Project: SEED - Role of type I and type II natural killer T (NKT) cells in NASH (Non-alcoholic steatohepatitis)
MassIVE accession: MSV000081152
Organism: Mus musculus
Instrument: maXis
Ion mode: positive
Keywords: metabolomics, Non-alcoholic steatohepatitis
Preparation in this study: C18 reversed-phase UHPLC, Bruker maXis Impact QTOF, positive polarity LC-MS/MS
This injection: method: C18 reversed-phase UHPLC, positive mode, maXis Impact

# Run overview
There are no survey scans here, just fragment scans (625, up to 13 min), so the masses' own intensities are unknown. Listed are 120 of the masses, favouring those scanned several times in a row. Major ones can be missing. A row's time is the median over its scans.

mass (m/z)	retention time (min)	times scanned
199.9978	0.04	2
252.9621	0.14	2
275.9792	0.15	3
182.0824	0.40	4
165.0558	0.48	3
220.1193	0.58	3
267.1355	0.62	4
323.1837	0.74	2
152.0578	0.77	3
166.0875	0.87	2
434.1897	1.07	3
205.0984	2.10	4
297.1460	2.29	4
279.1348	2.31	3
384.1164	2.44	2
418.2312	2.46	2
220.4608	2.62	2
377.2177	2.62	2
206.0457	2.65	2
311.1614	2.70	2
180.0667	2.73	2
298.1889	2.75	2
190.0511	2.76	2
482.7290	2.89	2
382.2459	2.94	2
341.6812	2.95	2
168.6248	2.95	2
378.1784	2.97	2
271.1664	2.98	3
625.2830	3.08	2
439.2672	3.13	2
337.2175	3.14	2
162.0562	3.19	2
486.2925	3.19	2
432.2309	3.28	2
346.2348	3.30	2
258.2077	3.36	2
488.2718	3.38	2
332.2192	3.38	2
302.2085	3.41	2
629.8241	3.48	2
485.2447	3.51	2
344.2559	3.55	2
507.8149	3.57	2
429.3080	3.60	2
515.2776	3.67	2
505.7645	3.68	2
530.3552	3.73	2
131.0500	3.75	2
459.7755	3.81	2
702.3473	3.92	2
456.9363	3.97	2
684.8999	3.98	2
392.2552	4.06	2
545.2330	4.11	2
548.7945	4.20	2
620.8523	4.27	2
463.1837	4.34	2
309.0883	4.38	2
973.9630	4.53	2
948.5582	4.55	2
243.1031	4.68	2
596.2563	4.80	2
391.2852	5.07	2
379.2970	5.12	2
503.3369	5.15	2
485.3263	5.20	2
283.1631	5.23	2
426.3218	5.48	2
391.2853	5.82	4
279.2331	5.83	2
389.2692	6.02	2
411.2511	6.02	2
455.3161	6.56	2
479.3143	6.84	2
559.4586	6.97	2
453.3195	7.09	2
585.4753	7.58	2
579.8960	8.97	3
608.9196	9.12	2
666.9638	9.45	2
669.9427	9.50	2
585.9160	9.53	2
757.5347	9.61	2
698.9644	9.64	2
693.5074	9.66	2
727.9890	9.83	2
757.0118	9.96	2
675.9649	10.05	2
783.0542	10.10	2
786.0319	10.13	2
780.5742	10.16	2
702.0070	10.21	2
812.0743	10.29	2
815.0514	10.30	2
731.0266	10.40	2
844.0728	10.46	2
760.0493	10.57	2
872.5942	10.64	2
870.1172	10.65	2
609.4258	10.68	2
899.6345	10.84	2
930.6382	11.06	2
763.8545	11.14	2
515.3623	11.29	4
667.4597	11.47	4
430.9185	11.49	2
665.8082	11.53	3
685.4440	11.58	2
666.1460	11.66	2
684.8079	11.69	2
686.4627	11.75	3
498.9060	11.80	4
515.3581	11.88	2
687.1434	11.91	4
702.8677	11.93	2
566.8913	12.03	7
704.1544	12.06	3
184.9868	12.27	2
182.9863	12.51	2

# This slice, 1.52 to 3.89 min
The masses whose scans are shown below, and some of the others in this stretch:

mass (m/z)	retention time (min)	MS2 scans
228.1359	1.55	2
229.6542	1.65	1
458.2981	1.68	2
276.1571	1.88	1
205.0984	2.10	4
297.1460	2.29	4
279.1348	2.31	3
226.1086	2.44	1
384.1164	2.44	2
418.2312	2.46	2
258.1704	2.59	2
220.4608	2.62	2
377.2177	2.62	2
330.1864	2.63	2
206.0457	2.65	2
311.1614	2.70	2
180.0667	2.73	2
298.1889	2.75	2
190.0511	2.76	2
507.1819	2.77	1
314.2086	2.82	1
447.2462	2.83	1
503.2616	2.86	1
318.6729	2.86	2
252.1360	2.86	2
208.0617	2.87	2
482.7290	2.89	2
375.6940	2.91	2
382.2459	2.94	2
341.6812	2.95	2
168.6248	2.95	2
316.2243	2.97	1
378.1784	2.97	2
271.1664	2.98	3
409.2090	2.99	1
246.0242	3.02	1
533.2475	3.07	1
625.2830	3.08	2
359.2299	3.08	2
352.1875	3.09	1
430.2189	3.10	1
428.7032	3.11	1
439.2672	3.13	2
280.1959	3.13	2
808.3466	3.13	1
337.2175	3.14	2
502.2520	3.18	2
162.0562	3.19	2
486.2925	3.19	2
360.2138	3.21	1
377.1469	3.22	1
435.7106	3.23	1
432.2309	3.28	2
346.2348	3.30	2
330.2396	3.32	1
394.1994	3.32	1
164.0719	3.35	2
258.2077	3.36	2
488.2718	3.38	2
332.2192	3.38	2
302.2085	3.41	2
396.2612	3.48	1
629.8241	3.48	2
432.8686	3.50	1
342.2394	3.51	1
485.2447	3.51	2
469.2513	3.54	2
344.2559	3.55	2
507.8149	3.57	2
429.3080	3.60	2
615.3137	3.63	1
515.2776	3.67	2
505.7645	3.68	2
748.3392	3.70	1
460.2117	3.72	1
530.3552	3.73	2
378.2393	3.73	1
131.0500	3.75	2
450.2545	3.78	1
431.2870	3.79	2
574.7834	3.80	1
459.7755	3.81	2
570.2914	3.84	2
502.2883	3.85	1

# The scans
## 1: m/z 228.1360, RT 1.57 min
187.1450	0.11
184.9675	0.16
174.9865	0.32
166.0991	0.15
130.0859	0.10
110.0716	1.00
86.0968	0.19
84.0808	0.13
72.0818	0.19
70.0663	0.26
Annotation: Small ions: 86.0968 C5H12N+, 84.0808 C5H10N+, 72.0818 C4H10N+, 70.0663 C4H8N+. No confident formula. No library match.

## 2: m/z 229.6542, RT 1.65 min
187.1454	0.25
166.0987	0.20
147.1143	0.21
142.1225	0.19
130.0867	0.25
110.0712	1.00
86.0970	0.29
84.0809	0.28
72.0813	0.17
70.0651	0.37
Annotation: No confident formula. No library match.

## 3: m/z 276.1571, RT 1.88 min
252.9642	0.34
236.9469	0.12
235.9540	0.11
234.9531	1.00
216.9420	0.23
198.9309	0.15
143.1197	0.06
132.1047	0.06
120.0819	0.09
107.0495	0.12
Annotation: Small ions: 143.1197 C7H15N2O+, 120.0819 C8H10N+. No confident formula. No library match.

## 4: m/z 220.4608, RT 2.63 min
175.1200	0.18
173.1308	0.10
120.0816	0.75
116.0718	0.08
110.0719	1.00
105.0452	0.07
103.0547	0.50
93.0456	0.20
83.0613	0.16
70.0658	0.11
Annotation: No confident formula. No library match.

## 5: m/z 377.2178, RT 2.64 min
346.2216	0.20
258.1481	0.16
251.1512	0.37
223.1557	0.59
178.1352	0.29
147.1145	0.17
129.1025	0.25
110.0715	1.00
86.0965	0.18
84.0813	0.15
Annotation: Small ions: 86.0965 C5H12N+, 84.0813 C5H10N+. No confident formula. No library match.

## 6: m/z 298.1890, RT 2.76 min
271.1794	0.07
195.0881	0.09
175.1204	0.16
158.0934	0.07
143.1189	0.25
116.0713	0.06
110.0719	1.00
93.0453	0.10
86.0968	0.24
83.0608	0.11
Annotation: Small ions: 86.0968 C5H12N+, 83.0608 C4H7N2+. Candidate ion formulas, none certain: C13H24N5O3+ 0.18. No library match.

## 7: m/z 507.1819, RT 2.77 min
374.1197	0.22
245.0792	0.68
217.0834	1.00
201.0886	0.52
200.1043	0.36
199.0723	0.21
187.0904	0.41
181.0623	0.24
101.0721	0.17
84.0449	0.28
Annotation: Small ions: 101.0721 C4H9N2O+, 84.0449 C4H6NO+. No confident formula. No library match.

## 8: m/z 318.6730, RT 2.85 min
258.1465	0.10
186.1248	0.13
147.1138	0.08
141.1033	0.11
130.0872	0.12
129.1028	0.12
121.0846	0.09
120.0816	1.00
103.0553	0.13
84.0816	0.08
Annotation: Small ions: 103.0553 C8H7+, 84.0816 C5H10N+. No confident formula. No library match.

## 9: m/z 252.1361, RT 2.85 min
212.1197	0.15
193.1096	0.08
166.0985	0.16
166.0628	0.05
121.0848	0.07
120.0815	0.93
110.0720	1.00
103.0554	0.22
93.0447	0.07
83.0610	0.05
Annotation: Small ions: 120.0815 C8H10N+, 103.0554 C8H7+, 83.0610 C4H7N2+. Candidate ion formulas, none certain: C12H18N3O3+ 0.26. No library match.

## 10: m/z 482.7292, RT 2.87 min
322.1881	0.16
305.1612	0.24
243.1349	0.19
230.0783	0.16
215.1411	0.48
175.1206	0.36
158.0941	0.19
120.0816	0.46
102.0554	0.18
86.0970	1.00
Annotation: Small ions: 120.0816 C8H10N+, 102.0554 C4H8NO2+, 86.0970 C5H12N+. No confident formula. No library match.

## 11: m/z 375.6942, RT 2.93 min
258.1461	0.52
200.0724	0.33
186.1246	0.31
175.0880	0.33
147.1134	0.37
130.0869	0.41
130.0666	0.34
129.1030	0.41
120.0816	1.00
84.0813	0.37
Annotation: Small ions: 147.1134 C6H15N2O2+, 130.0666 C9H8N+, 120.0816 C8H10N+, 84.0813 C5H10N+. No confident formula. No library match.

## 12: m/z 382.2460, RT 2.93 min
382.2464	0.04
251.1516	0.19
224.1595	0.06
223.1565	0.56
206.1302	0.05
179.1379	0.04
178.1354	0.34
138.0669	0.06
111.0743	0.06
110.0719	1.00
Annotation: Likely formula C18H31N5O4 ([M+H]+, ion C18H32N5O4+). Confidence 0.99. Class: Polypeptides.
Peak formulas, by exact mass:
- 382.2464 C18H32N5O4+ precursor
- 251.1516 C12H19N4O2+
- 223.1565 C11H19N4O+
- 206.1302 C11H16N3O+
- 178.1354 C10H16N3+
- 138.0669 C6H8N3O+
- 110.0719 C5H8N3+
Ranked candidates for C18H31N5O4 [M+H]+:
- 0.16 CC(C)CC(NC(=O)C(CC(C)C)NC(=O)C(N)Cc1cnc[nH]1)C(=O)O
- 0.08 CCC(C)C(NC(=O)C(CC(C)C)NC(=O)C(N)Cc1cnc[nH]1)C(=O)O
- 0.08 CCC(C)C(NC(=O)C(NC(=O)C(N)Cc1cnc[nH]1)C(C)CC)C(=O)O
- 0.06 CCC(C)C(NC(=O)C(N)Cc1cnc[nH]1)C(=O)NC(CC(C)C)C(=O)O
- 0.62 none of these

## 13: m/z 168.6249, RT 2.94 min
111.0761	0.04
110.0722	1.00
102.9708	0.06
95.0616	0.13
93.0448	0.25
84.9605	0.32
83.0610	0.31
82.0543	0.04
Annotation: No confident formula. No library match.

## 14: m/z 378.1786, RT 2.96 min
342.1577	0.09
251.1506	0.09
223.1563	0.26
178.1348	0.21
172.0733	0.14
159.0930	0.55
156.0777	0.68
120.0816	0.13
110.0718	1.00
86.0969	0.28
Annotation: Small ions: 120.0816 C8H10N+, 86.0969 C5H12N+. No confident formula. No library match.

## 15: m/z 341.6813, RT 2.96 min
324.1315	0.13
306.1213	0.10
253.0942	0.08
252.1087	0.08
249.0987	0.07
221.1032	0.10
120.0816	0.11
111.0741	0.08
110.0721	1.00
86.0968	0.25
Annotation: Small ions: 120.0816 C8H10N+, 86.0968 C5H12N+. No confident formula. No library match.

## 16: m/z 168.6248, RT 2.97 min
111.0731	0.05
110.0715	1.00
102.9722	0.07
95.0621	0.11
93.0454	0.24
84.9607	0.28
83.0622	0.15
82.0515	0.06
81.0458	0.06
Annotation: No confident formula. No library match.

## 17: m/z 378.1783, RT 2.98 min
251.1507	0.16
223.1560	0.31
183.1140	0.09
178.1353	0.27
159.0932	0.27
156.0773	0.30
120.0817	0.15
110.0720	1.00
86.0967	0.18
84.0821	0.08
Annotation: Small ions: 120.0817 C8H10N+, 86.0967 C5H12N+, 84.0821 C5H10N+. No confident formula. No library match.

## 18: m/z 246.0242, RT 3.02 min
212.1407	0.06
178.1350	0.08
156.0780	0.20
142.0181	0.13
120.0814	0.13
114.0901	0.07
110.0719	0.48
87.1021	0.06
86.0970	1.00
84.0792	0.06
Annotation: No confident formula. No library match.

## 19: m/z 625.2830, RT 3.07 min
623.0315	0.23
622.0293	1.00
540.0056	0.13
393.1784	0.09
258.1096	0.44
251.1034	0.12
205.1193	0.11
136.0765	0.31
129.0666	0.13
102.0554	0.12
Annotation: Ion formula probably C27H41N6O11+. A better scan would help confirm this. Much of the strong signal is not assigned to this ion.

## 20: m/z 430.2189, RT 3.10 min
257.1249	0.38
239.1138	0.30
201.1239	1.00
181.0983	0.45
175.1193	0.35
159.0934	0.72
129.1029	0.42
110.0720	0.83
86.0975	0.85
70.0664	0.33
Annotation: Small ions: 86.0975 C5H12N+, 70.0664 C4H8N+. No confident formula. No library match.

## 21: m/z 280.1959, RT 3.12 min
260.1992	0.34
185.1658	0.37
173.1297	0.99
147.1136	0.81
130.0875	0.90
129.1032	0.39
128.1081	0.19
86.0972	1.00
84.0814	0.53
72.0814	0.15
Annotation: Small ions: 86.0972 C5H12N+, 72.0814 C4H10N+. No confident formula. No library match.

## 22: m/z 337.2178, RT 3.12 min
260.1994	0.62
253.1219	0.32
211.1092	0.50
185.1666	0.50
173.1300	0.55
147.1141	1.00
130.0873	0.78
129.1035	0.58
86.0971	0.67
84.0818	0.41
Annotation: Small ions: 86.0971 C5H12N+, 84.0818 C5H10N+. No confident formula. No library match.

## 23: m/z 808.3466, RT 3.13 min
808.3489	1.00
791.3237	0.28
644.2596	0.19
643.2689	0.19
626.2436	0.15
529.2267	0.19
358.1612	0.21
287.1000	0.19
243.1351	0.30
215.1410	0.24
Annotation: Losses from the precursor: NH3 to 791.3237. No confident formula. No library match.

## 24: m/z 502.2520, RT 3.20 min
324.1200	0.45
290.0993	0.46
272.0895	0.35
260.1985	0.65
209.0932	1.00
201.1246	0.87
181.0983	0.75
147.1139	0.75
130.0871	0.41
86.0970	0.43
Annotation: Ion formula probably C21H36N5O9+. The call may need more than this one scan. Confidence 0.68.
Peak formulas, by exact mass:
- 324.1200 C14H18N3O6+
- 290.0993 C10H16N3O7+
- 272.0895 C10H14N3O6+
- 260.1985 C12H26N3O3+
- 209.0932 C10H13N2O3+
- 201.1246 C9H17N2O3+
- 181.0983 C9H13N2O2+
- 147.1139 C6H15N2O2+
- 130.0871 C6H12NO2+
- 86.0970 C5H12N+

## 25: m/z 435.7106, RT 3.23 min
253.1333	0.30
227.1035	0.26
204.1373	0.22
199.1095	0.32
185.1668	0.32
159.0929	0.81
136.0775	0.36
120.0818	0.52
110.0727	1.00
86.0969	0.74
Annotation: Small ions: 136.0775 C8H10NO+, 120.0818 C8H10N+, 86.0969 C5H12N+. No confident formula. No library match.

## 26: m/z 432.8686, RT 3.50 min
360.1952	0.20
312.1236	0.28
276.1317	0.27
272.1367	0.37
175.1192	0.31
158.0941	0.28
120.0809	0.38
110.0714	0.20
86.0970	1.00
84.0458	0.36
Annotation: Small ions: 86.0970 C5H12N+, 84.0458 C4H6NO+. No confident formula. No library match.

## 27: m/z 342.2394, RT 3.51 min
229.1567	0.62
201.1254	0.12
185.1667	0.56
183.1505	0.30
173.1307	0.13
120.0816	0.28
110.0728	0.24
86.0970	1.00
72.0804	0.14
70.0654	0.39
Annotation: Likely formula C17H31N3O4 ([M+H]+, ion C17H32N3O4+). A better scan would help confirm this. Confidence 0.79.
Peak formulas, by exact mass:
- 229.1567 C11H21N2O3+
- 201.1254 C9H17N2O3+
- 185.1667 C10H21N2O+
- 183.1505 C10H19N2O+
- 173.1307 C8H17N2O2+
- 120.0816 C8H10N+
- 110.0728 C5H8N3+
- 86.0970 C5H12N+
- 72.0804 C4H10N+
- 70.0654 C4H8N+

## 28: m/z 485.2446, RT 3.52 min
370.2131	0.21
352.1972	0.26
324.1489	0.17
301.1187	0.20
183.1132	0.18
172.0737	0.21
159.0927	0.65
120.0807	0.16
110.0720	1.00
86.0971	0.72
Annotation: Small ions: 86.0971 C5H12N+. No confident formula. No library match.

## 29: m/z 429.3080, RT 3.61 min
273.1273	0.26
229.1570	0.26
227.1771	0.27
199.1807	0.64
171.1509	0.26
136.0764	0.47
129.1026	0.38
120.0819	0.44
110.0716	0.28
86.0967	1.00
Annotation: Likely formula C21H40N4O5 ([M+H]+, ion C21H41N4O5+). Confidence 0.94.
Peak formulas, by exact mass:
- 229.1570 C11H21N2O3+
- 227.1771 C12H23N2O2+
- 199.1807 C11H23N2O+
- 171.1509 C9H19N2O+
- 136.0764 C8H10NO+
- 129.1026 C6H13N2O+
- 120.0819 C8H10N+
- 110.0716 C5H8N3+
- 86.0967 C5H12N+

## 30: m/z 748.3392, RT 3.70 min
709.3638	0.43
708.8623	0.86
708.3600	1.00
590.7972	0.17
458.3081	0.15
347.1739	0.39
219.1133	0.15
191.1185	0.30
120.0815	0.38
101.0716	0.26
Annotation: Small ions: 120.0815 C8H10N+, 101.0716 C4H9N2O+. No confident formula. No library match.

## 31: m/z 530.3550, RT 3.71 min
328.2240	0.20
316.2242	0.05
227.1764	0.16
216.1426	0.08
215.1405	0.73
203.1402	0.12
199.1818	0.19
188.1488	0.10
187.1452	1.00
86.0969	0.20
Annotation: Likely formula C25H47N5O7 ([M+H]+, ion C25H48N5O7+). Confidence 0.99. Class: Carboxylic acids and derivatives.
Peak formulas, by exact mass:
- 328.2240 C16H30N3O4+
- 316.2242 C15H30N3O4+
- 227.1764 C12H23N2O2+
- 215.1405 C10H19N2O3+
- 203.1402 C9H19N2O3+
- 199.1818 C11H23N2O+
- 187.1452 C9H19N2O2+
- 86.0969 C5H12N+

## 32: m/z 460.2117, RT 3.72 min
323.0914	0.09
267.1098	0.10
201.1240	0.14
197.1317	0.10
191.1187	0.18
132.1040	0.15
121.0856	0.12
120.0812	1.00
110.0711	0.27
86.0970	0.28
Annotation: Small ions: 132.1040 C6H14NO2+, 120.0812 C8H10N+, 86.0970 C5H12N+. No confident formula. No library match.

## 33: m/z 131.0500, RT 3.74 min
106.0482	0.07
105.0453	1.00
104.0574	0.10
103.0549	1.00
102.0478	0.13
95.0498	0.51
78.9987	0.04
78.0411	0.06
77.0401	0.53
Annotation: Composition C9H7O+; not identified further. Confidence 1.00.
Peak formulas, by exact mass:
- 103.0549 C8H7+ (loss of CO)
- 102.0478 C8H6+•
- 77.0401 C6H5+ (loss of C3H2O)

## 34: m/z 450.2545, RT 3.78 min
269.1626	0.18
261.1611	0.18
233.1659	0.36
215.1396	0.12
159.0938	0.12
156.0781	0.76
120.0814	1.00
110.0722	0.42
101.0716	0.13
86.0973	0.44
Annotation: Small ions: 120.0814 C8H10N+, 101.0716 C4H9N2O+, 86.0973 C5H12N+. No confident formula. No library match.

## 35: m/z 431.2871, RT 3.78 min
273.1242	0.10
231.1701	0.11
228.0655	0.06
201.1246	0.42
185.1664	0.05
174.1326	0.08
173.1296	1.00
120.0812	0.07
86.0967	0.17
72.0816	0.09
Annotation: Likely formula C20H38N4O6 ([M+H]+, ion C20H39N4O6+). Confidence 0.90.
Peak formulas, by exact mass:
- 273.1242 C12H19NO6+•
- 231.1701 C11H23N2O3+
- 201.1246 C9H17N2O3+
- 185.1664 C10H21N2O+
- 173.1296 C8H17N2O2+
- 120.0812 C8H10N+
- 86.0967 C5H12N+
- 72.0816 C4H10N+

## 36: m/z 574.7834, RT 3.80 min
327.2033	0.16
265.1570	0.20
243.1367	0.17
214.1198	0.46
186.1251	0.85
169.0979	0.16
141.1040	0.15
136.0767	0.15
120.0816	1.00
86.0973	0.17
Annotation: Small ions: 141.1040 C7H13N2O+, 120.0816 C8H10N+, 86.0973 C5H12N+. No confident formula. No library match.

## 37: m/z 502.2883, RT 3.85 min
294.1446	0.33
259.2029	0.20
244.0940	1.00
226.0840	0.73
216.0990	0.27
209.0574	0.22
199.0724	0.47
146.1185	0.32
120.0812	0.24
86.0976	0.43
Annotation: Likely formula C22H39N5O8 ([M+H]+, ion C22H40N5O8+). Confidence 0.94. Class: Polypeptides.
Peak formulas, by exact mass:
- 259.2029 C13H27N2O3+
- 244.0940 C9H14N3O5+
- 226.0840 C9H12N3O4+
- 216.0990 C8H14N3O4+
- 209.0574 C9H9N2O4+
- 199.0724 C8H11N2O4+
- 146.1185 C7H16NO2+
- 120.0812 C8H10N+
- 86.0976 C5H12N+

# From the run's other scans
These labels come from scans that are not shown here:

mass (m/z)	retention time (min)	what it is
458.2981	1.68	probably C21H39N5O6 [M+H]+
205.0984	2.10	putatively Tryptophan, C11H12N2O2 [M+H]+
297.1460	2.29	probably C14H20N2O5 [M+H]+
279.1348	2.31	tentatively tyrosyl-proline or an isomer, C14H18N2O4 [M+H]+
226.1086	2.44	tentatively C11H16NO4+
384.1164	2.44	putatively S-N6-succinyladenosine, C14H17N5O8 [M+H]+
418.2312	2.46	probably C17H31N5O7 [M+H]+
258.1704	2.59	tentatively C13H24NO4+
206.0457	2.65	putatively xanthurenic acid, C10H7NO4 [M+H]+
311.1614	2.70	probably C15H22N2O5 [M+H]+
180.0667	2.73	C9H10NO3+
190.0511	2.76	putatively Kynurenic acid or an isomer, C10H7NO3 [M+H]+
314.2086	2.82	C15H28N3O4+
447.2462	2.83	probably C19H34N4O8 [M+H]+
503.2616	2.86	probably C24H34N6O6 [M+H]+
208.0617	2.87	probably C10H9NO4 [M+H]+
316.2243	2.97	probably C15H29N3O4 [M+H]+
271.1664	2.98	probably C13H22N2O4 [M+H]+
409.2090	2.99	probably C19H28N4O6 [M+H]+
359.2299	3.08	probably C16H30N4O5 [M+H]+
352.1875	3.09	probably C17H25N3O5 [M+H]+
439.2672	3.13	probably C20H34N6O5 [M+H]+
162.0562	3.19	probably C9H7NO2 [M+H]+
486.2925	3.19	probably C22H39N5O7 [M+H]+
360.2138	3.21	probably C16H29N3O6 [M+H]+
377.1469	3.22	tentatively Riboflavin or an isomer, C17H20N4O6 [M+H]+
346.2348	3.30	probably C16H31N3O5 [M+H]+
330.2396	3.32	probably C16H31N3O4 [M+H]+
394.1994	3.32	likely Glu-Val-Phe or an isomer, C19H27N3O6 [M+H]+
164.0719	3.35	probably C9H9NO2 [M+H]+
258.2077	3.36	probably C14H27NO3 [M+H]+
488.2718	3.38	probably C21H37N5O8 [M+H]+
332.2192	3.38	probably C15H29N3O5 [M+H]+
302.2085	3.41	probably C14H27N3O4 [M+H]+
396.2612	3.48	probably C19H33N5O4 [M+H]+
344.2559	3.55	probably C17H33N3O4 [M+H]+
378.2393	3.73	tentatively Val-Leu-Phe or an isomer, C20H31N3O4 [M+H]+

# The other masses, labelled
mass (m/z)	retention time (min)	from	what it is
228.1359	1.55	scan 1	unassigned
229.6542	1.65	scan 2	unassigned
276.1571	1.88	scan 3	unassigned
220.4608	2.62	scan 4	unassigned
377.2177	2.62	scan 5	unassigned
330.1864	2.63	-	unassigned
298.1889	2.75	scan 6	unassigned
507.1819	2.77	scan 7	unassigned
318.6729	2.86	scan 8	unassigned
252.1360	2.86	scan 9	unassigned
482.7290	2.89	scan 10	unassigned
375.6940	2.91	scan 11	unassigned
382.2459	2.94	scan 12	probably C18H31N5O4 [M+H]+
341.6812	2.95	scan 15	unassigned
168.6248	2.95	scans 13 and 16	unassigned
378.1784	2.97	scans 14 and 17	unassigned
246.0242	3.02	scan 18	unassigned
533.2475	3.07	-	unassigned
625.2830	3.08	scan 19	tentatively C27H41N6O11+ (the spectrum may be mixed)
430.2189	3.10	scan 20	unassigned
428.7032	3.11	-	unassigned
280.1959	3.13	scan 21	unassigned
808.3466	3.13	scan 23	unassigned
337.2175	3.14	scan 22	unassigned
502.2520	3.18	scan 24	tentatively C21H36N5O9+
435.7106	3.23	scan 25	unassigned
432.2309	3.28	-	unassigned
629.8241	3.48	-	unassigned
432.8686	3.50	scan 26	unassigned
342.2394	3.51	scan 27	probably C17H31N3O4 [M+H]+
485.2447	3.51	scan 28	unassigned
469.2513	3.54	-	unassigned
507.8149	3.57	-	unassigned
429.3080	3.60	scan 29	probably C21H40N4O5 [M+H]+
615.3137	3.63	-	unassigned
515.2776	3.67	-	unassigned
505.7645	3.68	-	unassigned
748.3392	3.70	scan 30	unassigned
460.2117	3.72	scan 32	unassigned
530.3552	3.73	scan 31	probably C25H47N5O7 [M+H]+
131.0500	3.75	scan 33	C9H7O+
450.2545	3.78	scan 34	unassigned
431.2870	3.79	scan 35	probably C20H38N4O6 [M+H]+
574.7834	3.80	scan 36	unassigned
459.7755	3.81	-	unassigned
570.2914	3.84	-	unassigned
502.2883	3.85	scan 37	probably C22H39N5O8 [M+H]+